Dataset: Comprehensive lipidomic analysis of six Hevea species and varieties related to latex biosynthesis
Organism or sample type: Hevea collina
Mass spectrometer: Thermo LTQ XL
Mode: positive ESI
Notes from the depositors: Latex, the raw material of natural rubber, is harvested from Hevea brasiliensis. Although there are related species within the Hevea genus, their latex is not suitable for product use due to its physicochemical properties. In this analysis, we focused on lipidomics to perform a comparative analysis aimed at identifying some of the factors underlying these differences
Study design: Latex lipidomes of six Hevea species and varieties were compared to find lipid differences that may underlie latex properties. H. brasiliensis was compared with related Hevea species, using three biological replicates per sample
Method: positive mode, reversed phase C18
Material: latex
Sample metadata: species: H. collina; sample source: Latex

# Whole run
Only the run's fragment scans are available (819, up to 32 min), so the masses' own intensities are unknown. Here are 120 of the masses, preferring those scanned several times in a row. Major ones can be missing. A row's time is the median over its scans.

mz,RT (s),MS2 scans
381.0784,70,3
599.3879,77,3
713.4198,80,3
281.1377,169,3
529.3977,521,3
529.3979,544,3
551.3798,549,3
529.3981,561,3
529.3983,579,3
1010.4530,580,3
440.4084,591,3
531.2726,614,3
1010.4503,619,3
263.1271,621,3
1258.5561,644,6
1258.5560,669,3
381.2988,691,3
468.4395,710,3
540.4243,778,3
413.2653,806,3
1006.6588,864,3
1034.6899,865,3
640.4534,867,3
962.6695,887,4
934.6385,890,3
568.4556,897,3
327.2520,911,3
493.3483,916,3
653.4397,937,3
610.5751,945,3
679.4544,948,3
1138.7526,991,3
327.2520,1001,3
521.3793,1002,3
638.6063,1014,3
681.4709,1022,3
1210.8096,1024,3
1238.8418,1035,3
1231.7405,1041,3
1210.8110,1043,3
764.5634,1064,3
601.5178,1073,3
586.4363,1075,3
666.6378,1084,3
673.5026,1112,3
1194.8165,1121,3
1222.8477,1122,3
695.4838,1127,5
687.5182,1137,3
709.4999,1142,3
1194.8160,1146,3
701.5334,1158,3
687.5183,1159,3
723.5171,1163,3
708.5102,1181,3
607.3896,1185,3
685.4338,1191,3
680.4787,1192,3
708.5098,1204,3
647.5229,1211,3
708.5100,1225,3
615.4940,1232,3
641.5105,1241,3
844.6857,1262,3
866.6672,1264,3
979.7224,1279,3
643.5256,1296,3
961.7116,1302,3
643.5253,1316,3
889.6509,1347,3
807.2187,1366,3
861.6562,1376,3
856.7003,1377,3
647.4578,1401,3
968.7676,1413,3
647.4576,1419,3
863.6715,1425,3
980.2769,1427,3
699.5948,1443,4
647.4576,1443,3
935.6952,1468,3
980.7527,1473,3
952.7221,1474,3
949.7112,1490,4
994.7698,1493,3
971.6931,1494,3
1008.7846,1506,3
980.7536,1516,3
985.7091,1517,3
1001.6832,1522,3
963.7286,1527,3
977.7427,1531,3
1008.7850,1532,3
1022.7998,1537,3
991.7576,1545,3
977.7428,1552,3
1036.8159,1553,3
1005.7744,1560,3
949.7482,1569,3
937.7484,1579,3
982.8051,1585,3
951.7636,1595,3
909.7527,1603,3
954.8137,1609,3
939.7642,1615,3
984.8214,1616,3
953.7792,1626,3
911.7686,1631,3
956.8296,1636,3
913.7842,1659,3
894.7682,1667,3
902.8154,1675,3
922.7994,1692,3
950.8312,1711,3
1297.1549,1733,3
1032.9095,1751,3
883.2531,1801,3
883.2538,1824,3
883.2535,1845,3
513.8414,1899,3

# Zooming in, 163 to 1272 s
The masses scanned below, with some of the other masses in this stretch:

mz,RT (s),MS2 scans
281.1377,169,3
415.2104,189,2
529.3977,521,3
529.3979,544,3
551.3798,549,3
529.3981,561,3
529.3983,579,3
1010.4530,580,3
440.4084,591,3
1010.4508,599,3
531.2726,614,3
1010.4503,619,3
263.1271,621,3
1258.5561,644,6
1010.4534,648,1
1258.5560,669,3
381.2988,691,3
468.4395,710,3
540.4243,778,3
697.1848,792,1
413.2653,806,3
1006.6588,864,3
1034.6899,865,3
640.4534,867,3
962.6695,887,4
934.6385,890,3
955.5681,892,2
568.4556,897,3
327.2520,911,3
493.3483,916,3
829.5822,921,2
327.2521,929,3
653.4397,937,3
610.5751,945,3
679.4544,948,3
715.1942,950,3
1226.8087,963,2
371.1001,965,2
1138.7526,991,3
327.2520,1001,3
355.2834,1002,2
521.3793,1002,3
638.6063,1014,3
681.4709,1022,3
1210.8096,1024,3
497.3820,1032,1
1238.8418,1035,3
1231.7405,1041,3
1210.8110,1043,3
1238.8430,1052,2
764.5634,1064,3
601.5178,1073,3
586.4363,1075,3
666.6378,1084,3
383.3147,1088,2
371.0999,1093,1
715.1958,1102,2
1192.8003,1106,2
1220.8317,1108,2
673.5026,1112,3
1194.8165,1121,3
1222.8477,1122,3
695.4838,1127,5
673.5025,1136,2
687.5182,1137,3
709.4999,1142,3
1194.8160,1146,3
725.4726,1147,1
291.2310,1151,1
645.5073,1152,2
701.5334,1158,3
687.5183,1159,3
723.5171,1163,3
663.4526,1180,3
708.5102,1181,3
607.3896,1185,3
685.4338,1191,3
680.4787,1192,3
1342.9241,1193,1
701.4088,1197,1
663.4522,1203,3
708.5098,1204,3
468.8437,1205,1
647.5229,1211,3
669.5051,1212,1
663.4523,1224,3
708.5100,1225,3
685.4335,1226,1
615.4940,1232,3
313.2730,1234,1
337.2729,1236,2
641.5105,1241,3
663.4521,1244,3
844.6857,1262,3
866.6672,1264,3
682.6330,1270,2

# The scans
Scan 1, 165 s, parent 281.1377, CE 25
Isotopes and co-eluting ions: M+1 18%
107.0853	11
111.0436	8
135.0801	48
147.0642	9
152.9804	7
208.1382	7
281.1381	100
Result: The ion is C15H21O5+. Estimated probability 0.99.
Annotated peaks: 107.0853: C8H11+; 111.0436: C6H7O2+; 135.0801: C9H11O+; 147.0642: C6H11O4+; 281.1381: precursor
Chance of each structure for C15H22O6 [M+H-H2O]+: Cc1ccc(C2OC(CO)C(O)C(C(O)CO)O2)cc1C: 0.10; Cc1ccc(C2OCC(O)C(C(O)C(O)CO)O2)cc1C: 0.05; something else: 0.85

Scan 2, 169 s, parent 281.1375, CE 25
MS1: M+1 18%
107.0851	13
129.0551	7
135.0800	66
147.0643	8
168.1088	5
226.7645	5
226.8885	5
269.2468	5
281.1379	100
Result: The ion is C15H21O5+. Estimated probability 0.99.
Annotated peaks: 107.0851: C8H11+; 135.0800: C9H11O+; 147.0643: C6H11O4+; 281.1379: precursor
Chance of each structure for C15H22O6 [M+H-H2O]+: Cc1ccc(C2OC(CO)C(O)C(C(O)CO)O2)cc1C: 0.10; Cc1ccc(C2OCC(O)C(C(O)C(O)CO)O2)cc1C: 0.05; something else: 0.85

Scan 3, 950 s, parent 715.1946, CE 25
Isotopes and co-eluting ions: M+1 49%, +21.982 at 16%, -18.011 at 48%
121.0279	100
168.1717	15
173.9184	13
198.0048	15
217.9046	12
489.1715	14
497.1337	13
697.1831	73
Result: C32H35BrF3N8O3+ fits the precursor's mass; [M+H]+ of C32H34BrF3N8O3. Structure not assigned.
Annotated peaks: 121.0279: C7H5O2+; 217.9046: C3BrF3NO2+; 697.1831: C32H33BrF3N8O2+

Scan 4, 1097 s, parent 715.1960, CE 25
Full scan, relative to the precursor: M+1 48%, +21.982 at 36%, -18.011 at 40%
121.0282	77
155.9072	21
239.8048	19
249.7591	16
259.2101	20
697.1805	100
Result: Level 4: C26H31FN8O15 | [M+H]+.
Annotated peaks: 697.1805: C26H30FN8O14+

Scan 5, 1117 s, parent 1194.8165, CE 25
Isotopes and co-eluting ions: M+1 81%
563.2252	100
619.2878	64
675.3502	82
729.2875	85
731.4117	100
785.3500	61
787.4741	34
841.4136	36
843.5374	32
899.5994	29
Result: C73H108O12, seen as [M+NH4]+; assigned to Antioxidant 1010, CC(C)(C)c1cc(CCC(=O)OCC(COC(=O)CCc2cc(C(C)(C)C)c(O)c(C(C)(C)C)c2)(COC(=O)CCc2cc(C(C)(C)C)c(O)c(C(C)(C)C)c2)COC(=O)CCc2cc(C(C)(C)C)c(O)c(C(C)(C)C)c2)cc(C(C)(C)C)c1O. Estimated probability 0.94.
Annotated peaks: 675.3502: C40H51O9+; 729.2875: C41H45O12+; 731.4117: C44H59O9+; 785.3500: C45H53O12+; 787.4741: C48H67O9+; 841.4136: C49H61O12+; 843.5374: C52H75O9+; 899.5994: C56H83O9+

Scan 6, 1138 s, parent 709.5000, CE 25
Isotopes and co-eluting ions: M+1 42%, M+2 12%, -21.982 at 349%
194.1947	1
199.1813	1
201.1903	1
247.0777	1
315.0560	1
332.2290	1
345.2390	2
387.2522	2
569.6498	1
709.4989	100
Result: The ion is C42H70NaO7+. Another ion of the same compound would help confirm this.

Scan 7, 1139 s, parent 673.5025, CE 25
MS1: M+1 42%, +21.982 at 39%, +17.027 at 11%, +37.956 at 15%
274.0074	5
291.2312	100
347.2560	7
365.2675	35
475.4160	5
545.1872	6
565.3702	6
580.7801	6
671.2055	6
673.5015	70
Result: Likely formula C41H68O7 ([M+H]+, ion C41H69O7+). Estimated probability 0.96. Likely class: Fatty Acyls.
Annotated peaks: 291.2312: C19H31O2+; 347.2560: C22H35O3+; 365.2675: C22H37O4+; 673.5015: precursor
Chance of each structure for C41H68O7 [M+H]+: CCCCCc1cc(C)c(CCCCCCCCC(=O)OCC(CO)OC(=O)CCCCCCCCc2oc(CCCCC)cc2C)o1: 0.51; CCCCCc1cc(C)c(CCCCCCCCC(=O)OCC(CO)OC(=O)CCCCCCCCCCc2oc(CCC)cc2C)o1: 0.16; CCCCCc1cc(C)c(CCCCCCCCC(=O)OC(CO)COC(=O)CCCCCCCCCCc2oc(CCC)cc2C)o1: 0.03; something else: 0.30

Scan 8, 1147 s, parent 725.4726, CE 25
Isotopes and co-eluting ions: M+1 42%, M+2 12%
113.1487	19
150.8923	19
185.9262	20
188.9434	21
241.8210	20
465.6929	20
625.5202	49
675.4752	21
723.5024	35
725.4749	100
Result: Tentative composition C42H70KO7+. Another ion of the same compound would help confirm this.

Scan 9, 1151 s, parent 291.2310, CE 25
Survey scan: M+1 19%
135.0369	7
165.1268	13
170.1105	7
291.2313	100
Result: Tentative composition C19H31O2+.

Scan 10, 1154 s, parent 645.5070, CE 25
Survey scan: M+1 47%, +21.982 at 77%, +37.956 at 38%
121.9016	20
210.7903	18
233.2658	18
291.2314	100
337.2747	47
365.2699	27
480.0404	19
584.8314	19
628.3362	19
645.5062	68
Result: Tentative composition C40H69O6+. A better scan would help confirm this. Much of the strong signal is not assigned to this ion.

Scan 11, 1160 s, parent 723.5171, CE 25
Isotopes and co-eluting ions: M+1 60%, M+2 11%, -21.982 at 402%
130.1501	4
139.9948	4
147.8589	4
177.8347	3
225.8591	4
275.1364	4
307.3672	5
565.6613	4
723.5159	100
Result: The ion is C43H72NaO7+. Another ion of the same compound would help confirm this.

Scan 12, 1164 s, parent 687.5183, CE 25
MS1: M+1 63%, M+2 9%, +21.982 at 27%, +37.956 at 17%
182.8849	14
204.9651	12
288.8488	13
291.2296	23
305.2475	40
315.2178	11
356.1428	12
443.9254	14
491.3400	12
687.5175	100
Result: Tentative composition C42H71O7+.

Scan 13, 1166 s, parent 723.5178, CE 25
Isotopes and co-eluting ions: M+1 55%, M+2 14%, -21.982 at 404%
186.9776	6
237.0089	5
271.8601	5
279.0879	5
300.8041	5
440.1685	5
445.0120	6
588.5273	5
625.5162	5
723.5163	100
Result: Tentative composition C43H72NaO7+. Another ion of the same compound would help confirm this.

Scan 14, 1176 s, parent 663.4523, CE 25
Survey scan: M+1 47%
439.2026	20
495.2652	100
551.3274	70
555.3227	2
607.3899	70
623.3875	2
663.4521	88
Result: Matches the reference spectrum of Tris(2,4-di-tert-butylphenyl)phosphate. Formula C42H63O4P, ion [M+H]+, structure CC(C)(C)c1ccc(OP(=O)(Oc2ccc(C(C)(C)C)cc2C(C)(C)C)Oc2ccc(C(C)(C)C)cc2C(C)(C)C)c(C(C)(C)C)c1. (Organic phosphoric acids and derivatives).
Annotated peaks: 551.3274: C34H48O4P+; 607.3899: C38H56O4P+; 663.4521: precursor

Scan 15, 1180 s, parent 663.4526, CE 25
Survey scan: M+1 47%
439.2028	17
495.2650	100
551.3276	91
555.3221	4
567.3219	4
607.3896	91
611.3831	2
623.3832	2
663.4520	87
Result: The ion is C42H64O4P+.

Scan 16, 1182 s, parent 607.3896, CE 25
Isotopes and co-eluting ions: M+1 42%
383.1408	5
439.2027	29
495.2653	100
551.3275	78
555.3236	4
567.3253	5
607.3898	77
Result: Likely formula C38H55O4P ([M+H]+, ion C38H56O4P+).

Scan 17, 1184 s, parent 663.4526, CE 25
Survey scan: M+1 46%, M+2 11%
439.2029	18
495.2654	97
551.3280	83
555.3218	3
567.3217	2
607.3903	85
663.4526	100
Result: The ion is C42H64O4P+.

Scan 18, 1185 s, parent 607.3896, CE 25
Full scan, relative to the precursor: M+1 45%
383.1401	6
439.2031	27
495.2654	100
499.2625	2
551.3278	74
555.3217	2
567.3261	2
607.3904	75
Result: Likely formula C38H55O4P ([M+H]+, ion C38H56O4P+).

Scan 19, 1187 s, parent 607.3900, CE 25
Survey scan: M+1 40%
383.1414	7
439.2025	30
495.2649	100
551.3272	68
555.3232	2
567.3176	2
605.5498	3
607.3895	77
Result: Likely formula C38H55O4P ([M+H]+, ion C38H56O4P+). Estimated probability 0.87. Likely class: Organic phosphoric acids and derivatives.
Annotated peaks: 495.2649: C30H40O4P+; 551.3272: C34H48O4P+; 607.3895: precursor
Chance of each structure for C38H55O4P [M+H]+: CC(C)(C)c1ccc(OP(=O)(Oc2ccc(C(C)(C)C)cc2C(C)(C)C)Oc2ccc(C(C)(C)C)cc2C(C)(C)C)cc1 (in silico): 0.16; (2-tert-butylphenyl) bis(2,4-ditert-butylphenyl) phosphate, CC(C)(C)c1ccc(OP(=O)(Oc2ccccc2C(C)(C)C)Oc2ccc(C(C)(C)C)cc2C(C)(C)C)c(C(C)(C)C)c1: 0.04; something else: 0.80

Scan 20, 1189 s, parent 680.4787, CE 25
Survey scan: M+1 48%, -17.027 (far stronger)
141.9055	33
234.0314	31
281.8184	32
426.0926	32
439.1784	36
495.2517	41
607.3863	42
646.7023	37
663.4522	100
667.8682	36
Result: [M+NH4]+ of C42H63O4P; best candidate, uncertain: Tris(2,4-di-tert-butylphenyl)phosphate, CC(C)(C)c1ccc(OP(=O)(Oc2ccc(C(C)(C)C)cc2C(C)(C)C)Oc2ccc(C(C)(C)C)cc2C(C)(C)C)c(C(C)(C)C)c1. Much of the strong signal is not assigned to this ion.

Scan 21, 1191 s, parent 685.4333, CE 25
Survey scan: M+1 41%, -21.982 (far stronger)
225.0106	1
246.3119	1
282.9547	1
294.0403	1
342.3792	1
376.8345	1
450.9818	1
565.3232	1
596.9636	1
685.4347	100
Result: Elutes with scan 20, and the two masses fit one molecule, C42H63O4P, as [M+NH4]+ there and [M+Na]+ here. That would make the ion C42H63NaO4P+.

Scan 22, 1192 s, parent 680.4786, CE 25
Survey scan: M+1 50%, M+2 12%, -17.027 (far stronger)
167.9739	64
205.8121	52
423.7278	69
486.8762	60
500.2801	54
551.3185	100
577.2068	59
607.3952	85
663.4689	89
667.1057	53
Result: Tentative composition C42H67NO4P+. A better scan would help confirm this. Much of the strong signal is not assigned to this ion.

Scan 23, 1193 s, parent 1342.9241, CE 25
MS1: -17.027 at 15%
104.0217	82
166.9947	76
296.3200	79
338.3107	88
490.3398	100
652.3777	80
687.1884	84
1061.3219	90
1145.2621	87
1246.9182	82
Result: Tentative composition C84H130NO8P2+. Another ion of the same compound would help confirm this. Much of the strong signal is not assigned to this ion.

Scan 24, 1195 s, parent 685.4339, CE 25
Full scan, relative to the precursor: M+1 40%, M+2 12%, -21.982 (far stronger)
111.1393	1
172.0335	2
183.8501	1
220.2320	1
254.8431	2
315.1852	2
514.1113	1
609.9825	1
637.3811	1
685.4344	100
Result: Comes out with scan 20, and the two masses fit one molecule, C42H63O4P, as [M+NH4]+ there and [M+Na]+ here. So this ion is probably C42H63NaO4P+.

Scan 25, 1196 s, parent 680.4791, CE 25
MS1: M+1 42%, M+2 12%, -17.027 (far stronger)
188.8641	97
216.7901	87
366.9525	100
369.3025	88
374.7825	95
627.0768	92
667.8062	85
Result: Tentative composition C42H67NO4P+. A better scan would help confirm this. Much of the strong signal is not assigned to this ion.

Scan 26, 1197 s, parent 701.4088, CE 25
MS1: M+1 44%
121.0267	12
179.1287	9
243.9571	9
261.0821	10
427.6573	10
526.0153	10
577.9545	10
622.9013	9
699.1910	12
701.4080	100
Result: Tentative composition C42H63KO4P+. Another ion of the same compound would help confirm this.

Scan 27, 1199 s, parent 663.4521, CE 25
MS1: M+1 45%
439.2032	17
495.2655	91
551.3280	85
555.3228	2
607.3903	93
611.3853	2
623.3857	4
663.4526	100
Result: The ion is C42H64O4P+.

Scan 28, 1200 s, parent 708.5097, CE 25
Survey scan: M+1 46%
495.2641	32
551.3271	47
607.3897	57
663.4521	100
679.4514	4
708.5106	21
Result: Candidate ion formulas, none certain: C44H71NO4P+, score 0.38. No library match.

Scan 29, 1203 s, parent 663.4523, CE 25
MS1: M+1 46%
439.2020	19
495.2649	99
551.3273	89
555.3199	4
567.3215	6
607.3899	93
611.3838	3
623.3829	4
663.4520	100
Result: [M+H]+ of C42H63O4P; best candidate, uncertain: Tris(2,4-di-tert-butylphenyl)phosphate, CC(C)(C)c1ccc(OP(=O)(Oc2ccc(C(C)(C)C)cc2C(C)(C)C)Oc2ccc(C(C)(C)C)cc2C(C)(C)C)c(C(C)(C)C)c1. Estimated probability 0.62. Likely class: Organic phosphoric acids and derivatives.
Annotated peaks: 439.2020: C26H32O4P+; 495.2649: C30H40O4P+; 551.3273: C34H48O4P+; 607.3899: C38H56O4P+; 663.4520: precursor
Chance of each structure for C42H63O4P [M+H]+: Tris(2,4-di-tert-butylphenyl)phosphate, CC(C)(C)c1ccc(OP(=O)(Oc2ccc(C(C)(C)C)cc2C(C)(C)C)Oc2ccc(C(C)(C)C)cc2C(C)(C)C)c(C(C)(C)C)c1: 0.62; tris(3,5-ditert-butylphenyl) phosphate, CC(C)(C)c1cc(OP(=O)(Oc2cc(C(C)(C)C)cc(C(C)(C)C)c2)Oc2cc(C(C)(C)C)cc(C(C)(C)C)c2)cc(C(C)(C)C)c1: 0.04; something else: 0.34

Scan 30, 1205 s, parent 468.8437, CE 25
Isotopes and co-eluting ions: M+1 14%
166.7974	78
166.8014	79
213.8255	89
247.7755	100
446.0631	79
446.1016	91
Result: Likely inorganic or metal-containing ion. Estimated probability 0.65.

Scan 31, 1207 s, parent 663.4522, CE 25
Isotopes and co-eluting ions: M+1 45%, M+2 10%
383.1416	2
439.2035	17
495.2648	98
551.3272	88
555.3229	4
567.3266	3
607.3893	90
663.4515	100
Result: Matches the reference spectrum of Tris(2,4-di-tert-butylphenyl)phosphate. Formula C42H63O4P, ion [M+H]+, structure CC(C)(C)c1ccc(OP(=O)(Oc2ccc(C(C)(C)C)cc2C(C)(C)C)Oc2ccc(C(C)(C)C)cc2C(C)(C)C)c(C(C)(C)C)c1. Belongs to Organic acids and derivatives / Organic phosphoric acids and derivatives.
Annotated peaks: 495.2648: C30H40O4P+; 551.3272: C34H48O4P+; 607.3893: C38H56O4P+; 663.4515: precursor

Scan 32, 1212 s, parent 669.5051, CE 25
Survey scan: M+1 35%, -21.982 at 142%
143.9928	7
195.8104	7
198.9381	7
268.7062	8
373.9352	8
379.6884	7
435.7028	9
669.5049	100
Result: Likely inorganic or metal-containing ion. Estimated probability 0.65.

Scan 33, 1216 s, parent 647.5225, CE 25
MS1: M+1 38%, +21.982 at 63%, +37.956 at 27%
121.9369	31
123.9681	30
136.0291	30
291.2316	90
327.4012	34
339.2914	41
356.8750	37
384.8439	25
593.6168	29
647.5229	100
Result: Tentative composition C40H71O6+. A better scan would help confirm this.

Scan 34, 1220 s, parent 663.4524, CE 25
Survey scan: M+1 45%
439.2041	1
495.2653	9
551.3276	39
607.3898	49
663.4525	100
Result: [M+H]+ of C42H63O4P, probably Tris(2,4-di-tert-butylphenyl)phosphate, CC(C)(C)c1ccc(OP(=O)(Oc2ccc(C(C)(C)C)cc2C(C)(C)C)Oc2ccc(C(C)(C)C)cc2C(C)(C)C)c(C(C)(C)C)c1. Estimated probability 0.78. Likely class: Organic phosphoric acids and derivatives.
Annotated peaks: 607.3898: C38H56O4P+; 663.4525: precursor
Chance of each structure for C42H63O4P [M+H]+: Tris(2,4-di-tert-butylphenyl)phosphate, CC(C)(C)c1ccc(OP(=O)(Oc2ccc(C(C)(C)C)cc2C(C)(C)C)Oc2ccc(C(C)(C)C)cc2C(C)(C)C)c(C(C)(C)C)c1: 0.78; something else: 0.22

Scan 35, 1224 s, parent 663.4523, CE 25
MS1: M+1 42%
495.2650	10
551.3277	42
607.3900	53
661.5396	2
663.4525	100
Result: [M+H]+ of C42H63O4P, probably Tris(2,4-di-tert-butylphenyl)phosphate, CC(C)(C)c1ccc(OP(=O)(Oc2ccc(C(C)(C)C)cc2C(C)(C)C)Oc2ccc(C(C)(C)C)cc2C(C)(C)C)c(C(C)(C)C)c1.

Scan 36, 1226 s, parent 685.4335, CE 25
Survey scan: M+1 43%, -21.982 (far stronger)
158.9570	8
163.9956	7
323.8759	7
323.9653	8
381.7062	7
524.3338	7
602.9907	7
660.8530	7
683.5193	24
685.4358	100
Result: The ion is C42H63NaO4P+. Another ion of the same compound would help confirm this.

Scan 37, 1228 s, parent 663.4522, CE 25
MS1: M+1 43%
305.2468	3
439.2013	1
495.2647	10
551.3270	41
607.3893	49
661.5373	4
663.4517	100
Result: [M+H]+ of C42H63O4P, probably Tris(2,4-di-tert-butylphenyl)phosphate, CC(C)(C)c1ccc(OP(=O)(Oc2ccc(C(C)(C)C)cc2C(C)(C)C)Oc2ccc(C(C)(C)C)cc2C(C)(C)C)c(C(C)(C)C)c1. Estimated probability 0.76. Likely class: Organic phosphoric acids and derivatives.
Annotated peaks: 495.2647: C30H40O4P+; 551.3270: C34H48O4P+; 607.3893: C38H56O4P+; 663.4517: precursor
Chance of each structure for C42H63O4P [M+H]+: Tris(2,4-di-tert-butylphenyl)phosphate, CC(C)(C)c1ccc(OP(=O)(Oc2ccc(C(C)(C)C)cc2C(C)(C)C)Oc2ccc(C(C)(C)C)cc2C(C)(C)C)c(C(C)(C)C)c1: 0.76; something else: 0.24

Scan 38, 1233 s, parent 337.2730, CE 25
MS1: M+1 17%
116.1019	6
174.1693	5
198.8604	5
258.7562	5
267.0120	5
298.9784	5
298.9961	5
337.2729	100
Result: The ion is C21H37O3+. A better scan would help confirm this.

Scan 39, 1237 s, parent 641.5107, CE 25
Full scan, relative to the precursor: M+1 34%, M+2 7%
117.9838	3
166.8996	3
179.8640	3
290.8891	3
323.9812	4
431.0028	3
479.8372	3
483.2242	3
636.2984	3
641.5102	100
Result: Likely inorganic or metal-containing ion. Estimated probability 0.65.

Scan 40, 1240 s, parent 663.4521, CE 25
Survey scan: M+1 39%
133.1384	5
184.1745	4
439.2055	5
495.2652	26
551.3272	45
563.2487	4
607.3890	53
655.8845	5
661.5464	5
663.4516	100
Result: [M+H]+ of C42H63O4P, probably Tris(2,4-di-tert-butylphenyl)phosphate, CC(C)(C)c1ccc(OP(=O)(Oc2ccc(C(C)(C)C)cc2C(C)(C)C)Oc2ccc(C(C)(C)C)cc2C(C)(C)C)c(C(C)(C)C)c1. Estimated probability 0.75. Likely class: Organic phosphoric acids and derivatives.
Annotated peaks: 551.3272: C34H48O4P+; 607.3890: C38H56O4P+; 663.4516: precursor
Chance of each structure for C42H63O4P [M+H]+: Tris(2,4-di-tert-butylphenyl)phosphate, CC(C)(C)c1ccc(OP(=O)(Oc2ccc(C(C)(C)C)cc2C(C)(C)C)Oc2ccc(C(C)(C)C)cc2C(C)(C)C)c(C(C)(C)C)c1: 0.75; something else: 0.25

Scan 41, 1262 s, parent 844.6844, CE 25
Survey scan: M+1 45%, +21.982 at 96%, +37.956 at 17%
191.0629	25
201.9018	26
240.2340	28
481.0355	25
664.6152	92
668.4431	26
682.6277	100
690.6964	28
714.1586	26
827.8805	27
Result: The ion is C48H94NO10+. A better scan would help confirm this.

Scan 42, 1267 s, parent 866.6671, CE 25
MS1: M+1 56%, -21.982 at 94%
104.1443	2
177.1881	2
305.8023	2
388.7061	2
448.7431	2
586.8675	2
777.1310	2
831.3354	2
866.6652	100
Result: The ion is C48H93NNaO10+. Another ion of the same compound would help confirm this.

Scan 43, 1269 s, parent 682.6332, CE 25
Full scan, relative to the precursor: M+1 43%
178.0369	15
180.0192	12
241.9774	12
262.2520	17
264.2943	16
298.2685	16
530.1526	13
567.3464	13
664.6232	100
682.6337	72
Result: Tentative composition C42H84NO5+.

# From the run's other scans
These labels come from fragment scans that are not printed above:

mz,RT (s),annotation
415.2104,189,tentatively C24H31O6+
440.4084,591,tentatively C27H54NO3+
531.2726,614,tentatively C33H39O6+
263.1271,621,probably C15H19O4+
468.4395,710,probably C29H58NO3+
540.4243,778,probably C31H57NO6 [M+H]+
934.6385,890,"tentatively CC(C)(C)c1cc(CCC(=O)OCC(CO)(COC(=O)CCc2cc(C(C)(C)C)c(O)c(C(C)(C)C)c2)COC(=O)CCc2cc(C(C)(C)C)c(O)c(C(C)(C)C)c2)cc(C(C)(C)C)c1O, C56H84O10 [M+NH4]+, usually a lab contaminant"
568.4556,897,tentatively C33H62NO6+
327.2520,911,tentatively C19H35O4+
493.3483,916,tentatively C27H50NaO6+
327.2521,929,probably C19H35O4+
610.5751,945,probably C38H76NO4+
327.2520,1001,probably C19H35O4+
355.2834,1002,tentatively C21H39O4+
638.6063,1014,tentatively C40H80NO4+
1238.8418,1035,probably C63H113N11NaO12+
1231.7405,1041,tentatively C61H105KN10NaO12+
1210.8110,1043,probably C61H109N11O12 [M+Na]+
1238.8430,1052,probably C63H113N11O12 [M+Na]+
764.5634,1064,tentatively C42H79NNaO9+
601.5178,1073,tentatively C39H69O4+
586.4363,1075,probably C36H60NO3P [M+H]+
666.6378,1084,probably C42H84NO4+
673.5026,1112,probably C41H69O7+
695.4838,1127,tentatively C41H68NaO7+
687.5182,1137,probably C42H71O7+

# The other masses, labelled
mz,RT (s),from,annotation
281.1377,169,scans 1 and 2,C15H21O5+
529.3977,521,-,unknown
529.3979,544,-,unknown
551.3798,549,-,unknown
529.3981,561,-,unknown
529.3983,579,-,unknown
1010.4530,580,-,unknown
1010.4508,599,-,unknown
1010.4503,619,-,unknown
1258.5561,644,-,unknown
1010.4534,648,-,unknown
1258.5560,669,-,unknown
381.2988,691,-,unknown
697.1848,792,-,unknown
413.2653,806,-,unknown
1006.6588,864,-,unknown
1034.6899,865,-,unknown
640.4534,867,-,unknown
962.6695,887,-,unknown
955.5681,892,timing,"probably [M+K]+ of the molecule that gives 934.6385 (C56H84O10), usually a lab contaminant"
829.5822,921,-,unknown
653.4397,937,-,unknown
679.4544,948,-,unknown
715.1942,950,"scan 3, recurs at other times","probably C32H34BrF3N8O3 [M+H]+ (perhaps background, or a peak's tail)"
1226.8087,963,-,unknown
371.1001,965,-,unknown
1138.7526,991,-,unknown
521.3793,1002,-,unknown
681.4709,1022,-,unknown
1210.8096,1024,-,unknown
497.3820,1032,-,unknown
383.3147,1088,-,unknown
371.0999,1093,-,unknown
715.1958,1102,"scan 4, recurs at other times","probably C26H31FN8O15 [M+H]+ (perhaps background, or a peak's tail)"
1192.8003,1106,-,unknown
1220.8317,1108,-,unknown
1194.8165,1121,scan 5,"Antioxidant 1010, C73H108O12 [M+NH4]+, usually a lab contaminant"
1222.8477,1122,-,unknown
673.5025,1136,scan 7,probably C41H68O7 [M+H]+
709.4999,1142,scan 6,probably C42H70NaO7+
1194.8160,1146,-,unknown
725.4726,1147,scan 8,tentatively C42H70KO7+
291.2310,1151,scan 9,tentatively C19H31O2+
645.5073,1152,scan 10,tentatively C40H69O6+ (the spectrum may be mixed)
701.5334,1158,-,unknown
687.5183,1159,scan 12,tentatively C42H71O7+
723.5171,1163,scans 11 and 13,probably C43H72NaO7+
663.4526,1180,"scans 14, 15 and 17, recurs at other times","putatively Tris(2,4-di-tert-butylphenyl)phosphate, C42H63O4P [M+H]+, usually a lab contaminant (perhaps background, or a peak's tail)"
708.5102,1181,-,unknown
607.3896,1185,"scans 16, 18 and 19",probably C38H55O4P [M+H]+
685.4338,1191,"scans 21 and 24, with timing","probably [M+Na]+ of the molecule that gives 680.4787 (tentatively Tris(2,4-di-tert-butylphenyl)phosphate), usually a lab contaminant"
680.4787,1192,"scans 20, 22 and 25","tentatively Tris(2,4-di-tert-butylphenyl)phosphate, C42H63O4P [M+NH4]+ (the spectrum may be mixed), usually a lab contaminant"
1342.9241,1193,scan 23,tentatively C84H130NO8P2+ (the spectrum may be mixed)
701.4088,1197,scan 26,tentatively C42H63KO4P+
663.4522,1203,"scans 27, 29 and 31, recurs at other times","putatively Tris(2,4-di-tert-butylphenyl)phosphate, C42H63O4P [M+H]+, usually a lab contaminant (perhaps background, or a peak's tail)"
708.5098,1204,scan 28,unknown
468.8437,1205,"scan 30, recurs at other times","probably an inorganic or metal-containing ion (perhaps background, or a peak's tail)"
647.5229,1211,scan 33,tentatively C40H71O6+
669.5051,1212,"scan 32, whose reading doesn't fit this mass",unknown
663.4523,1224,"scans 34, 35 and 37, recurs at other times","likely Tris(2,4-di-tert-butylphenyl)phosphate, C42H63O4P [M+H]+, usually a lab contaminant (perhaps background, or a peak's tail)"
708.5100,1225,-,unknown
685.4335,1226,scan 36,probably C42H63NaO4P+
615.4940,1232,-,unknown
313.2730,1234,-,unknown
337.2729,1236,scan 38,probably C21H37O3+
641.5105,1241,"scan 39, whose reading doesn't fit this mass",unknown
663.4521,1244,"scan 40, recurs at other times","likely Tris(2,4-di-tert-butylphenyl)phosphate, C42H63O4P [M+H]+, usually a lab contaminant (perhaps background, or a peak's tail)"
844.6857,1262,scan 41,probably C48H94NO10+
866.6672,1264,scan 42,probably C48H93NNaO10+
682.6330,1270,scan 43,tentatively C42H84NO5+

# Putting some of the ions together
- At 890 s, 2 masses probably come from one molecule, tentatively CC(C)(C)c1cc(CCC(=O)OCC(CO)(COC(=O)CCc2cc(C(C)(C)C)c(O)c(C(C)(C)C)c2)COC(=O)CCc2cc(C(C)(C)C)c(O)c(C(C)(C)C)c2)cc(C(C)(C)C)c1O (C56H84O10), usually a lab contaminant: 934.6385 [M+NH4]+ and 955.5681 [M+K]+.
- At 1192 s, 2 masses probably come from one molecule, tentatively Tris(2,4-di-tert-butylphenyl)phosphate (C42H63O4P), usually a lab contaminant: 680.4787 [M+NH4]+ and 685.4338 [M+Na]+.